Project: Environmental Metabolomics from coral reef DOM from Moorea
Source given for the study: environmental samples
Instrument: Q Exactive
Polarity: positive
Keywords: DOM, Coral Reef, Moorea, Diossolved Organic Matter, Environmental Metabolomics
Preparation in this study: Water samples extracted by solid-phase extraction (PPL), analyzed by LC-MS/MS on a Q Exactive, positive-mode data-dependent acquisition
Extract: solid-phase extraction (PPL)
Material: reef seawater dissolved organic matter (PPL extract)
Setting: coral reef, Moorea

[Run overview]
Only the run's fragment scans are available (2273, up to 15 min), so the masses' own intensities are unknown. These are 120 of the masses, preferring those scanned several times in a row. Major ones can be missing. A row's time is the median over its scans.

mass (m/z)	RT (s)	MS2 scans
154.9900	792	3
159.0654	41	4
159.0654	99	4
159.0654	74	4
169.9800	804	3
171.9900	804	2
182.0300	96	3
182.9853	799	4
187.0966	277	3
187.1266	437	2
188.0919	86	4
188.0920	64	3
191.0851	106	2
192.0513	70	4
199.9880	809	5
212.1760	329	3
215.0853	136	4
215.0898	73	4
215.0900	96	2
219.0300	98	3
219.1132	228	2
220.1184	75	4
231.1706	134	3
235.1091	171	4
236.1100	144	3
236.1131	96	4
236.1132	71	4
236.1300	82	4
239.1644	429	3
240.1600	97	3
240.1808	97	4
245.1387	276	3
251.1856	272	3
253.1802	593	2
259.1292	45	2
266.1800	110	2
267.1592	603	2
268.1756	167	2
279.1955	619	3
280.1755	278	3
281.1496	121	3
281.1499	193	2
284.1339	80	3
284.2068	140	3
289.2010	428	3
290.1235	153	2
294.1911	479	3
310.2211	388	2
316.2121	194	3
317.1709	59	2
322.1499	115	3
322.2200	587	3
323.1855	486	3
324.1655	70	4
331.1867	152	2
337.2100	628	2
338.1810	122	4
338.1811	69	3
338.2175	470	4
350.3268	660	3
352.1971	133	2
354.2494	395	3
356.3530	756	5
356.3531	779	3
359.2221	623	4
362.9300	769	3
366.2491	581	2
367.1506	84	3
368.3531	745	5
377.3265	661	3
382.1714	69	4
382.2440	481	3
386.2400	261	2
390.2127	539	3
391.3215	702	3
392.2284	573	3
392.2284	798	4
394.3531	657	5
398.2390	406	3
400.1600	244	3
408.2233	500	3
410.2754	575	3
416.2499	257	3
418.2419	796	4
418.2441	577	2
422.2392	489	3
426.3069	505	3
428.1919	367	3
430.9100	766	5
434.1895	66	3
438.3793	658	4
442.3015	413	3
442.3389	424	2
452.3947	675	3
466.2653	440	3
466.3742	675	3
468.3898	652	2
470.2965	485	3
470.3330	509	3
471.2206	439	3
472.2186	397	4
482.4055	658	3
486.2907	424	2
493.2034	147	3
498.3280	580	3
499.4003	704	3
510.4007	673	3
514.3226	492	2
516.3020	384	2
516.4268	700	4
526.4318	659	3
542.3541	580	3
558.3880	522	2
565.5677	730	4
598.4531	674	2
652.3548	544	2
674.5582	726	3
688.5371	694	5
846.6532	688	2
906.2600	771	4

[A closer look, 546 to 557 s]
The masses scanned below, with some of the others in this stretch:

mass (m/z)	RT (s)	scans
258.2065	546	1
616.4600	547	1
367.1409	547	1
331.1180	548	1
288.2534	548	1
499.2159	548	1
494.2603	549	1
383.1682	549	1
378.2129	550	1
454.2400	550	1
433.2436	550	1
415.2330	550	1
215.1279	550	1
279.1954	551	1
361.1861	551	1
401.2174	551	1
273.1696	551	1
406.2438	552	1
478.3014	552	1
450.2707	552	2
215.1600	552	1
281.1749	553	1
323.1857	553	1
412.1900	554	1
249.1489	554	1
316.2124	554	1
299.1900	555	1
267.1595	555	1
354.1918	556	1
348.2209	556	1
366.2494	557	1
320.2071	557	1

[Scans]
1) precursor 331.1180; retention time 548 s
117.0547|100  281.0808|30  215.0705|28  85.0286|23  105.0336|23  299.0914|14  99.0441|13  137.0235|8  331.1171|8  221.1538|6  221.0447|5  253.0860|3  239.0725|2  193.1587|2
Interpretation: Likely formula C18H18O6 ([M+H]+, ion C18H19O6+). Confidence 0.99.
Peak assignments:
331.1171 precursor
299.0914 C17H15O5+ (CH4O lost)
281.0808 C17H13O4+
221.0447 C11H9O5+
215.0705 C13H11O3+
137.0235 C7H5O3+
117.0547 C5H9O3+
105.0336 C7H5O+
99.0441 C5H7O2+
85.0286 C4H5O2+

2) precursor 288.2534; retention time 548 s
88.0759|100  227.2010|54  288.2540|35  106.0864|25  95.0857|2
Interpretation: [M+H]+, C16H33NO3, CCCCCCCCCCCC(=O)N(CCO)CCO, Lauryl diethanolamide [level 2] The spectrum does not place double bonds or branches.
Peak assignments:
288.2540 precursor
227.2010 C14H27O2+ (C2H7NO lost)
106.0864 C4H12NO2+
95.0857 C7H11+
88.0759 C4H10NO+

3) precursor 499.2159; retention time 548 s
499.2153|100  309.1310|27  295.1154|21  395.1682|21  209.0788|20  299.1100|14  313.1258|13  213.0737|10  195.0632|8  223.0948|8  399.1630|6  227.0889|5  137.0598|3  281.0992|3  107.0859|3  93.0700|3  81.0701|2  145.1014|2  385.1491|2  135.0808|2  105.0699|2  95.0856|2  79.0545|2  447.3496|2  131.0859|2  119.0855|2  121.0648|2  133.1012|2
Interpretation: Likely formula C22H36O11 ([M+Na]+, ion C22H36NaO11+). Confidence 0.96.
Peak assignments:
499.2153 precursor
399.1630 C17H28NaO9+
395.1682 C18H28NaO8+
385.1491 C18H25O9+
313.1258 C13H22NaO7+
309.1310 C14H22NaO6+
299.1100 C12H20NaO7+
295.1154 C13H20NaO6+
281.0992 C12H18NaO6+
227.0889 C9H16NaO5+
223.0948 C10H16NaO4+
213.0737 C8H14NaO5+
209.0788 C9H14NaO4+
195.0632 C8H12NaO4+
145.1014 C11H13+
137.0598 C8H9O2+
135.0808 C9H11O+
133.1012 C10H13+
131.0859 C10H11+
121.0648 C8H9O+
119.0855 C9H11+
107.0859 C8H11+
105.0699 C8H9+
95.0856 C7H11+
93.0700 C7H9+
81.0701 C6H9+
79.0545 C6H7+

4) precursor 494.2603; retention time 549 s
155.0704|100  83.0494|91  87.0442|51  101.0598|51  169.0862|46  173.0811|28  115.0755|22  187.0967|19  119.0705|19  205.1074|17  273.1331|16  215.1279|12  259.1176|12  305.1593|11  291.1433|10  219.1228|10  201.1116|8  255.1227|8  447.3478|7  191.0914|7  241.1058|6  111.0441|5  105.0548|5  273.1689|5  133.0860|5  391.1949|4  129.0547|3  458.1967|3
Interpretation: Comes out with scan 3, and together they fit one molecule, C22H36O11, as [M+Na]+ there and [M+NH4]+ here. The ion is then C22H40NO11+.
Peak assignments:
305.1593 C14H25O7+
291.1433 C13H23O7+
273.1331 C13H21O6+
259.1176 C12H19O6+
255.1227 C13H19O5+
219.1228 C10H19O5+
215.1279 C11H19O4+
205.1074 C9H17O5+
201.1116 C10H17O4+
191.0914 C8H15O5+
187.0967 C9H15O4+
173.0811 C8H13O4+
169.0862 C9H13O3+
155.0704 C8H11O3+
133.0860 C6H13O3+
119.0705 C5H11O3+
115.0755 C6H11O2+
111.0441 C6H7O2+
105.0548 C4H9O3+
101.0598 C5H9O2+
87.0442 C4H7O2+
83.0494 C5H7O+

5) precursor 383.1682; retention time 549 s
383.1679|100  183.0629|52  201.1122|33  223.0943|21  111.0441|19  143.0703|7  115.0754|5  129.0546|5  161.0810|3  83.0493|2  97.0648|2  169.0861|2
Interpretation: Likely formula C17H28O8 ([M+Na]+, ion C17H28NaO8+). Confidence 0.99.
Peak assignments:
383.1679 precursor
223.0943 C10H16NaO4+
201.1122 C10H17O4+
183.0629 C7H12NaO4+
161.0810 C7H13O4+
143.0703 C7H11O3+
129.0546 C6H9O3+
115.0754 C6H11O2+
111.0441 C6H7O2+
83.0493 C5H7O+

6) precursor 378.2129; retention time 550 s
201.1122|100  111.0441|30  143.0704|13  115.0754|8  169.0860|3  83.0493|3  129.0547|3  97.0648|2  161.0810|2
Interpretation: Elutes with scan 5, and together they fit one molecule, C17H28O8, as [M+Na]+ there and [M+NH4]+ here. The ion is then C17H32NO8+.
Peak assignments:
201.1122 C10H17O4+
143.0704 C7H11O3+
115.0754 C6H11O2+
111.0441 C6H7O2+

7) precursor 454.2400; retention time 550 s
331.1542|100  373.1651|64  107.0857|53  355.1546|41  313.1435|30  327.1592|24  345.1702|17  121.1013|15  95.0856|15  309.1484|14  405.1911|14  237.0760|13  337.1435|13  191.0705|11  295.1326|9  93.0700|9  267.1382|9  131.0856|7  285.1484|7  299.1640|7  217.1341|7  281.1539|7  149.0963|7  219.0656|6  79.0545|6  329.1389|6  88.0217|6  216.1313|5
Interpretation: Small ions: 149.0963 C10H13O+, 131.0856 C10H11+, 121.1013 C9H13+, 107.0857 C8H11+, 95.0856 C7H11+, 93.0700 C7H9+, 79.0545 C6H7+.

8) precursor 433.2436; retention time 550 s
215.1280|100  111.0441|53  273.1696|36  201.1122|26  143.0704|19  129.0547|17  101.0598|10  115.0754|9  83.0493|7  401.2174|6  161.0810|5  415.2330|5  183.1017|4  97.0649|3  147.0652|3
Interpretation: Likely formula C21H36O9 ([M+H]+, ion C21H37O9+). Confidence 0.72.
Peak assignments:
415.2330 C21H35O8+ (H2O lost)
401.2174 C20H33O8+ (CH4O lost)
273.1696 C14H25O5+
215.1280 C11H19O4+
201.1122 C10H17O4+
183.1017 C10H15O3+
161.0810 C7H13O4+
143.0704 C7H11O3+
129.0547 C6H9O3+
115.0754 C6H11O2+
111.0441 C6H7O2+
101.0598 C5H9O2+
83.0493 C5H7O+

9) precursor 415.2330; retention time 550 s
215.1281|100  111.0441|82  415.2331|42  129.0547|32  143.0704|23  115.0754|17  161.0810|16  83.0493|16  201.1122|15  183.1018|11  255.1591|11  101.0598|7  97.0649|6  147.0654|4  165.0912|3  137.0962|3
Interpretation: Elutes with scan 8, and the two masses fit one molecule, C21H36O9, as [M+H]+ there and [M+H-H2O]+ here. So this ion is probably C21H35O8+.
Peak assignments:
415.2331 precursor
255.1591 C14H23O4+
215.1281 C11H19O4+
201.1122 C10H17O4+
183.1018 C10H15O3+
161.0810 C7H13O4+
147.0654 C6H11O4+
143.0704 C7H11O3+
129.0547 C6H9O3+
115.0754 C6H11O2+
111.0441 C6H7O2+
101.0598 C5H9O2+
97.0649 C6H9O+
83.0493 C5H7O+

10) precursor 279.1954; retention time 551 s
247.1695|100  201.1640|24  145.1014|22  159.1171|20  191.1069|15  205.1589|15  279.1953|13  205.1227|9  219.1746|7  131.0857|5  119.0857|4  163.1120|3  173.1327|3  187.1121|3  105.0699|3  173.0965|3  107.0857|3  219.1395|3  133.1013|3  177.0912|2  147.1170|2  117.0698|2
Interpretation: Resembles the [M+H]+ spectrum of Methyl jasmonate (CCC=CCC1C(=O)CCC1CC(=O)OC, m/z 225.1485); the precursor differs by +C4H6. (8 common, 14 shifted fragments) Formula C17H26O3, [M+H]+. The scaffold is a hypothesis.
Peak assignments:
279.1953 precursor
247.1695 C16H23O2+ (CH4O lost)
219.1746 C15H23O+ (C2H4O2 lost)
205.1589 C14H21O+ (C3H6O2 lost)
205.1227 C13H17O2+ (C4H10O lost)
201.1640 C15H21+ (C2H6O3 lost)
191.1069 C12H15O2+ (C5H12O lost)
173.1327 C13H17+
163.1120 C11H15O+
159.1171 C12H15+
147.1170 C11H15+
145.1014 C11H13+
133.1013 C10H13+
131.0857 C10H11+
119.0857 C9H11+
107.0857 C8H11+
105.0699 C8H9+

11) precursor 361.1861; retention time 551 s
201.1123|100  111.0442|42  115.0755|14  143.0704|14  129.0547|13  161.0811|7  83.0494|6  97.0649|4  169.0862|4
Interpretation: Comes out with scan 5, and together they fit one molecule, C17H28O8, as [M+Na]+ there and [M+H]+ here. That would make the ion C17H29O8+.
Peak assignments:
201.1123 C10H17O4+
169.0862 C9H13O3+
161.0811 C7H13O4+
143.0704 C7H11O3+
129.0547 C6H9O3+
115.0755 C6H11O2+
111.0442 C6H7O2+
97.0649 C6H9O+
83.0494 C5H7O+

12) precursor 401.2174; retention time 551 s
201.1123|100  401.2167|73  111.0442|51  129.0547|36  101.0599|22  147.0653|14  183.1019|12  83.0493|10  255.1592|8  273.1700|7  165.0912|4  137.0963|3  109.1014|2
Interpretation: Ion formula C20H33O8+; adduct and structure open. Confidence 1.00.
Peak assignments:
401.2167 precursor
273.1700 C14H25O5+
255.1592 C14H23O4+
201.1123 C10H17O4+
183.1019 C10H15O3+
147.0653 C6H11O4+
129.0547 C6H9O3+
111.0442 C6H7O2+
101.0599 C5H9O2+
83.0493 C5H7O+

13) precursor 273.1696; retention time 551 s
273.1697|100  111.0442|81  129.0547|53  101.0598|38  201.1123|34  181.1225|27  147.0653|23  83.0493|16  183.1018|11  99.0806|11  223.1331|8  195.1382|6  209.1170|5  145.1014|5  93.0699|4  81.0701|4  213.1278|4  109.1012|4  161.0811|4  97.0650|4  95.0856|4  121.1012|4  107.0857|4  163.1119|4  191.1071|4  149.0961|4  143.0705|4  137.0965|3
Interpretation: Ion formula C14H25O5+; adduct and structure open. Confidence 0.98.
Peak assignments:
273.1697 precursor
223.1331 C13H19O3+
209.1170 C12H17O3+
201.1123 C10H17O4+ (C4H8O lost)
195.1382 C12H19O2+ (C2H6O3 lost)
191.1071 C12H15O2+
183.1018 C10H15O3+ (C4H10O2 lost)
181.1225 C11H17O2+ (C3H8O3 lost)
163.1119 C11H15O+
161.0811 C7H13O4+
149.0961 C10H13O+
147.0653 C6H11O4+
145.1014 C11H13+
143.0705 C7H11O3+
137.0965 C9H13O+
129.0547 C6H9O3+
121.1012 C9H13+
111.0442 C6H7O2+
109.1012 C8H13+
107.0857 C8H11+
101.0598 C5H9O2+
99.0806 C6H11O+
97.0650 C6H9O+
95.0856 C7H11+
93.0699 C7H9+
83.0493 C5H7O+
81.0701 C6H9+

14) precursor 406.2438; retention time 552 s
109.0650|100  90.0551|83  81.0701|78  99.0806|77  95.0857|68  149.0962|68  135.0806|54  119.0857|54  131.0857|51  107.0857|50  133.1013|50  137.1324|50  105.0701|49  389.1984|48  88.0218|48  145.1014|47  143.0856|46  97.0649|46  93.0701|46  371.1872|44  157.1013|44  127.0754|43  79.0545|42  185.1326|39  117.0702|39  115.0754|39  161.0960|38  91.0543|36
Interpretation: Ion formula C19H36NO8+; adduct and structure open. Confidence 0.91.
Peak assignments:
185.1326 C14H17+
161.0960 C11H13O+
157.1013 C12H13+
149.0962 C10H13O+
145.1014 C11H13+
143.0856 C11H11+
137.1324 C10H17+
135.0806 C9H11O+
133.1013 C10H13+
131.0857 C10H11+
127.0754 C7H11O2+
119.0857 C9H11+
117.0702 C9H9+
115.0754 C6H11O2+
109.0650 C7H9O+
107.0857 C8H11+
105.0701 C8H9+
99.0806 C6H11O+
97.0649 C6H9O+
95.0857 C7H11+
93.0701 C7H9+
91.0543 C7H7+
90.0551 C3H8NO2+
81.0701 C6H9+
79.0545 C6H7+

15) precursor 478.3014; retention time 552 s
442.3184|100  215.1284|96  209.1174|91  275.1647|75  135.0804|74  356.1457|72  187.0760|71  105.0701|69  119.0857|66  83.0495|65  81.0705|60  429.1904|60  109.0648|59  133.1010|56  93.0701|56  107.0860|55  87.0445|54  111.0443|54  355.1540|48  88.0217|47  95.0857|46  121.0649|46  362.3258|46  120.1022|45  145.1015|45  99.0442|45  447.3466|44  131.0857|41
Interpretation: Best ion formula, uncertain: C23H44NO9+. This scan alone may not settle the call. Confidence 0.80.
Peak assignments:
215.1284 C11H19O4+
209.1174 C12H17O3+
187.0760 C12H11O2+
145.1015 C11H13+
135.0804 C9H11O+
133.1010 C10H13+
131.0857 C10H11+
121.0649 C8H9O+
119.0857 C9H11+
111.0443 C6H7O2+
109.0648 C7H9O+
107.0860 C8H11+
105.0701 C8H9+
99.0442 C5H7O2+
95.0857 C7H11+
93.0701 C7H9+
87.0445 C4H7O2+
83.0495 C5H7O+
81.0705 C6H9+

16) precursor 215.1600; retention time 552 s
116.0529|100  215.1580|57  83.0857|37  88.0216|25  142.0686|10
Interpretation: Likely formula C11H22N2S ([M+H]+, ion C11H23N2S+). Confidence 0.86.
Peak assignments:
215.1580 precursor
142.0686 C7H12NS+ (C4H11N lost)
116.0529 C5H10NS+ (C6H13N lost)
88.0216 C3H6NS+
83.0857 C6H11+

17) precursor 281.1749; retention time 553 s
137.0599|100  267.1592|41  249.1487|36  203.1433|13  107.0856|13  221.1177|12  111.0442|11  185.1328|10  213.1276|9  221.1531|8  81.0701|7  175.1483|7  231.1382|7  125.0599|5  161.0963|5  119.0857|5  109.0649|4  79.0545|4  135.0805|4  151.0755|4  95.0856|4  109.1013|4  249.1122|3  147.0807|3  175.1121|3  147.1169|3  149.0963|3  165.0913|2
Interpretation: Likely formula C16H24O4 ([M+H]+, ion C16H25O4+). Confidence 0.86.
Peak assignments:
267.1592 C15H23O4+ (CH2 lost)
249.1487 C15H21O3+ (CH4O lost)
231.1382 C15H19O2+
221.1531 C14H21O2+ (C2H4O2 lost)
221.1177 C13H17O3+ (C3H8O lost)
213.1276 C15H17O+
203.1433 C14H19O+ (C2H6O3 lost)
185.1328 C14H17+
175.1483 C13H19+
161.0963 C11H13O+
137.0599 C8H9O2+
125.0599 C7H9O2+
119.0857 C9H11+
111.0442 C6H7O2+
109.0649 C7H9O+
107.0856 C8H11+
81.0701 C6H9+
79.0545 C6H7+

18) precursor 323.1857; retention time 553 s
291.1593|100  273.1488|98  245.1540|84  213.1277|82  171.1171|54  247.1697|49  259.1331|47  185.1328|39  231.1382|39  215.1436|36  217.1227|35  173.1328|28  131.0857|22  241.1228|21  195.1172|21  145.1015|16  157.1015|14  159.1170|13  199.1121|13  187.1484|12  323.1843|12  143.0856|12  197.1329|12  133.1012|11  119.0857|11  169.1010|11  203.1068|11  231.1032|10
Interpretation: Likely formula C18H26O5 ([M+H]+, ion C18H27O5+). Confidence 0.85.
Peak assignments:
323.1843 precursor
291.1593 C17H23O4+ (CH4O lost)
273.1488 C17H21O3+
259.1331 C16H19O3+
247.1697 C16H23O2+ (C2H4O3 lost)
245.1540 C16H21O2+ (C2H6O3 lost)
241.1228 C16H17O2+
231.1382 C15H19O2+ (C3H8O3 lost)
217.1227 C14H17O2+
215.1436 C15H19O+
213.1277 C15H17O+
203.1068 C13H15O2+
197.1329 C15H17+
195.1172 C15H15+
187.1484 C14H19+
185.1328 C14H17+
173.1328 C13H17+
171.1171 C13H15+
169.1010 C13H13+
159.1170 C12H15+
157.1015 C12H13+
145.1015 C11H13+
143.0856 C11H11+
133.1012 C10H13+
131.0857 C10H11+
119.0857 C9H11+

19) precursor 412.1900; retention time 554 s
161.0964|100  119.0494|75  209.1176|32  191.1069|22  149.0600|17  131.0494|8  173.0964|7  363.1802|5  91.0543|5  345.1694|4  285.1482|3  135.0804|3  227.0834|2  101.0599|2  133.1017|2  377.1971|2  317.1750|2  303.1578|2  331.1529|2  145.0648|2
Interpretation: Best ion formula, uncertain: C21H31ClNO5+. This scan alone may not settle the call. Confidence 0.75.
Peak assignments:
209.1176 C12H17O3+
191.1069 C12H15O2+
173.0964 C12H13O+
161.0964 C11H13O+
149.0600 C9H9O2+
131.0494 C9H7O+
119.0494 C8H7O+
91.0543 C7H7+

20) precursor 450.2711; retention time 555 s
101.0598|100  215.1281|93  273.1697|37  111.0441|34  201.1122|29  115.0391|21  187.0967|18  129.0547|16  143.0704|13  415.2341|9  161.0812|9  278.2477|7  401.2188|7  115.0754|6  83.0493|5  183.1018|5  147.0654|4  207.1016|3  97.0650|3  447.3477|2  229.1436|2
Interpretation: Comes out with scan 8, and the two masses fit one molecule, C21H36O9, as [M+H]+ there and [M+NH4]+ here. So this ion is probably C21H40NO9+.
Peak assignments:
415.2341 C21H35O8+ (H2O + NH3 lost)
278.2477 C18H32NO+
273.1697 C14H25O5+
215.1281 C11H19O4+
201.1122 C10H17O4+
187.0967 C9H15O4+
183.1018 C10H15O3+
161.0812 C7H13O4+
147.0654 C6H11O4+
143.0704 C7H11O3+
129.0547 C6H9O3+
115.0754 C6H11O2+
115.0391 C5H7O3+
111.0441 C6H7O2+
101.0598 C5H9O2+
83.0493 C5H7O+

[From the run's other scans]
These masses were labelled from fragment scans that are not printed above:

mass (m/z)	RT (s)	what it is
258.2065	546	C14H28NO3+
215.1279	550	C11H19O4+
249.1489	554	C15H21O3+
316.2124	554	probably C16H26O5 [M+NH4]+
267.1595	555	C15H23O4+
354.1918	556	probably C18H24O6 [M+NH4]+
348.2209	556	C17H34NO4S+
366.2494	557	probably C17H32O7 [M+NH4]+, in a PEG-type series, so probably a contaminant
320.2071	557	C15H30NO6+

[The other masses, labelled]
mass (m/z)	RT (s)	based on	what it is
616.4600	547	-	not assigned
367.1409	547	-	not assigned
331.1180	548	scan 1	probably C18H18O6 [M+H]+
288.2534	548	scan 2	putatively Lauryl diethanolamide or an isomer, C16H33NO3 [M+H]+, usually a lab contaminant
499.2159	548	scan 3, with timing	probably [M+Na]+ of the molecule that gives 494.2603 (C22H36O11)
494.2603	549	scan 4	probably C22H36O11 [M+NH4]+
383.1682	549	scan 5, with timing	probably [M+Na]+ of the molecule that gives 378.2129 (C17H28O8)
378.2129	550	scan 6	probably C17H28O8 [M+NH4]+
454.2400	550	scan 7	not assigned
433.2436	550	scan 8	probably C21H36O9 [M+H]+
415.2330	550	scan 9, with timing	probably [M+H-H2O]+ of the molecule that gives 433.2436 (C21H36O9)
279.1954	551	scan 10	probably C17H26O3 [M+H]+
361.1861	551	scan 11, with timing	probably [M+H]+ of the molecule that gives 378.2129 (C17H28O8)
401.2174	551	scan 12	C20H33O8+
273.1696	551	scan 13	C14H25O5+
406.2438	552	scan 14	C19H36NO8+
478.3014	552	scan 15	tentatively C23H44NO9+
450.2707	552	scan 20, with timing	probably [M+NH4]+ of the molecule that gives 433.2436 (C21H36O9)
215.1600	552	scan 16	probably C11H22N2S [M+H]+
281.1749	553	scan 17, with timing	probably [M+H-H2O]+ of the molecule that gives 316.2124 (C16H26O5)
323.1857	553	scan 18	probably C18H26O5 [M+H]+
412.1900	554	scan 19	tentatively C21H31ClNO5+
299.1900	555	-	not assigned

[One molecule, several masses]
- At 549 s, 2 masses probably come from one molecule, C22H36O11: 494.2603 [M+NH4]+ and 499.2159 [M+Na]+.
- At 550 s, 3 masses probably come from one molecule, C17H28O8: 378.2129 [M+NH4]+, 361.1861 [M+H]+ and 383.1682 [M+Na]+.
- At 550 s, 3 masses probably come from one molecule, C21H36O9: 433.2436 [M+H]+, 450.2707 [M+NH4]+ and 415.2330 [M+H-H2O]+.
- At 554 s, 2 masses probably come from one molecule, C16H26O5: 316.2124 [M+NH4]+ and 281.1749 [M+H-H2O]+.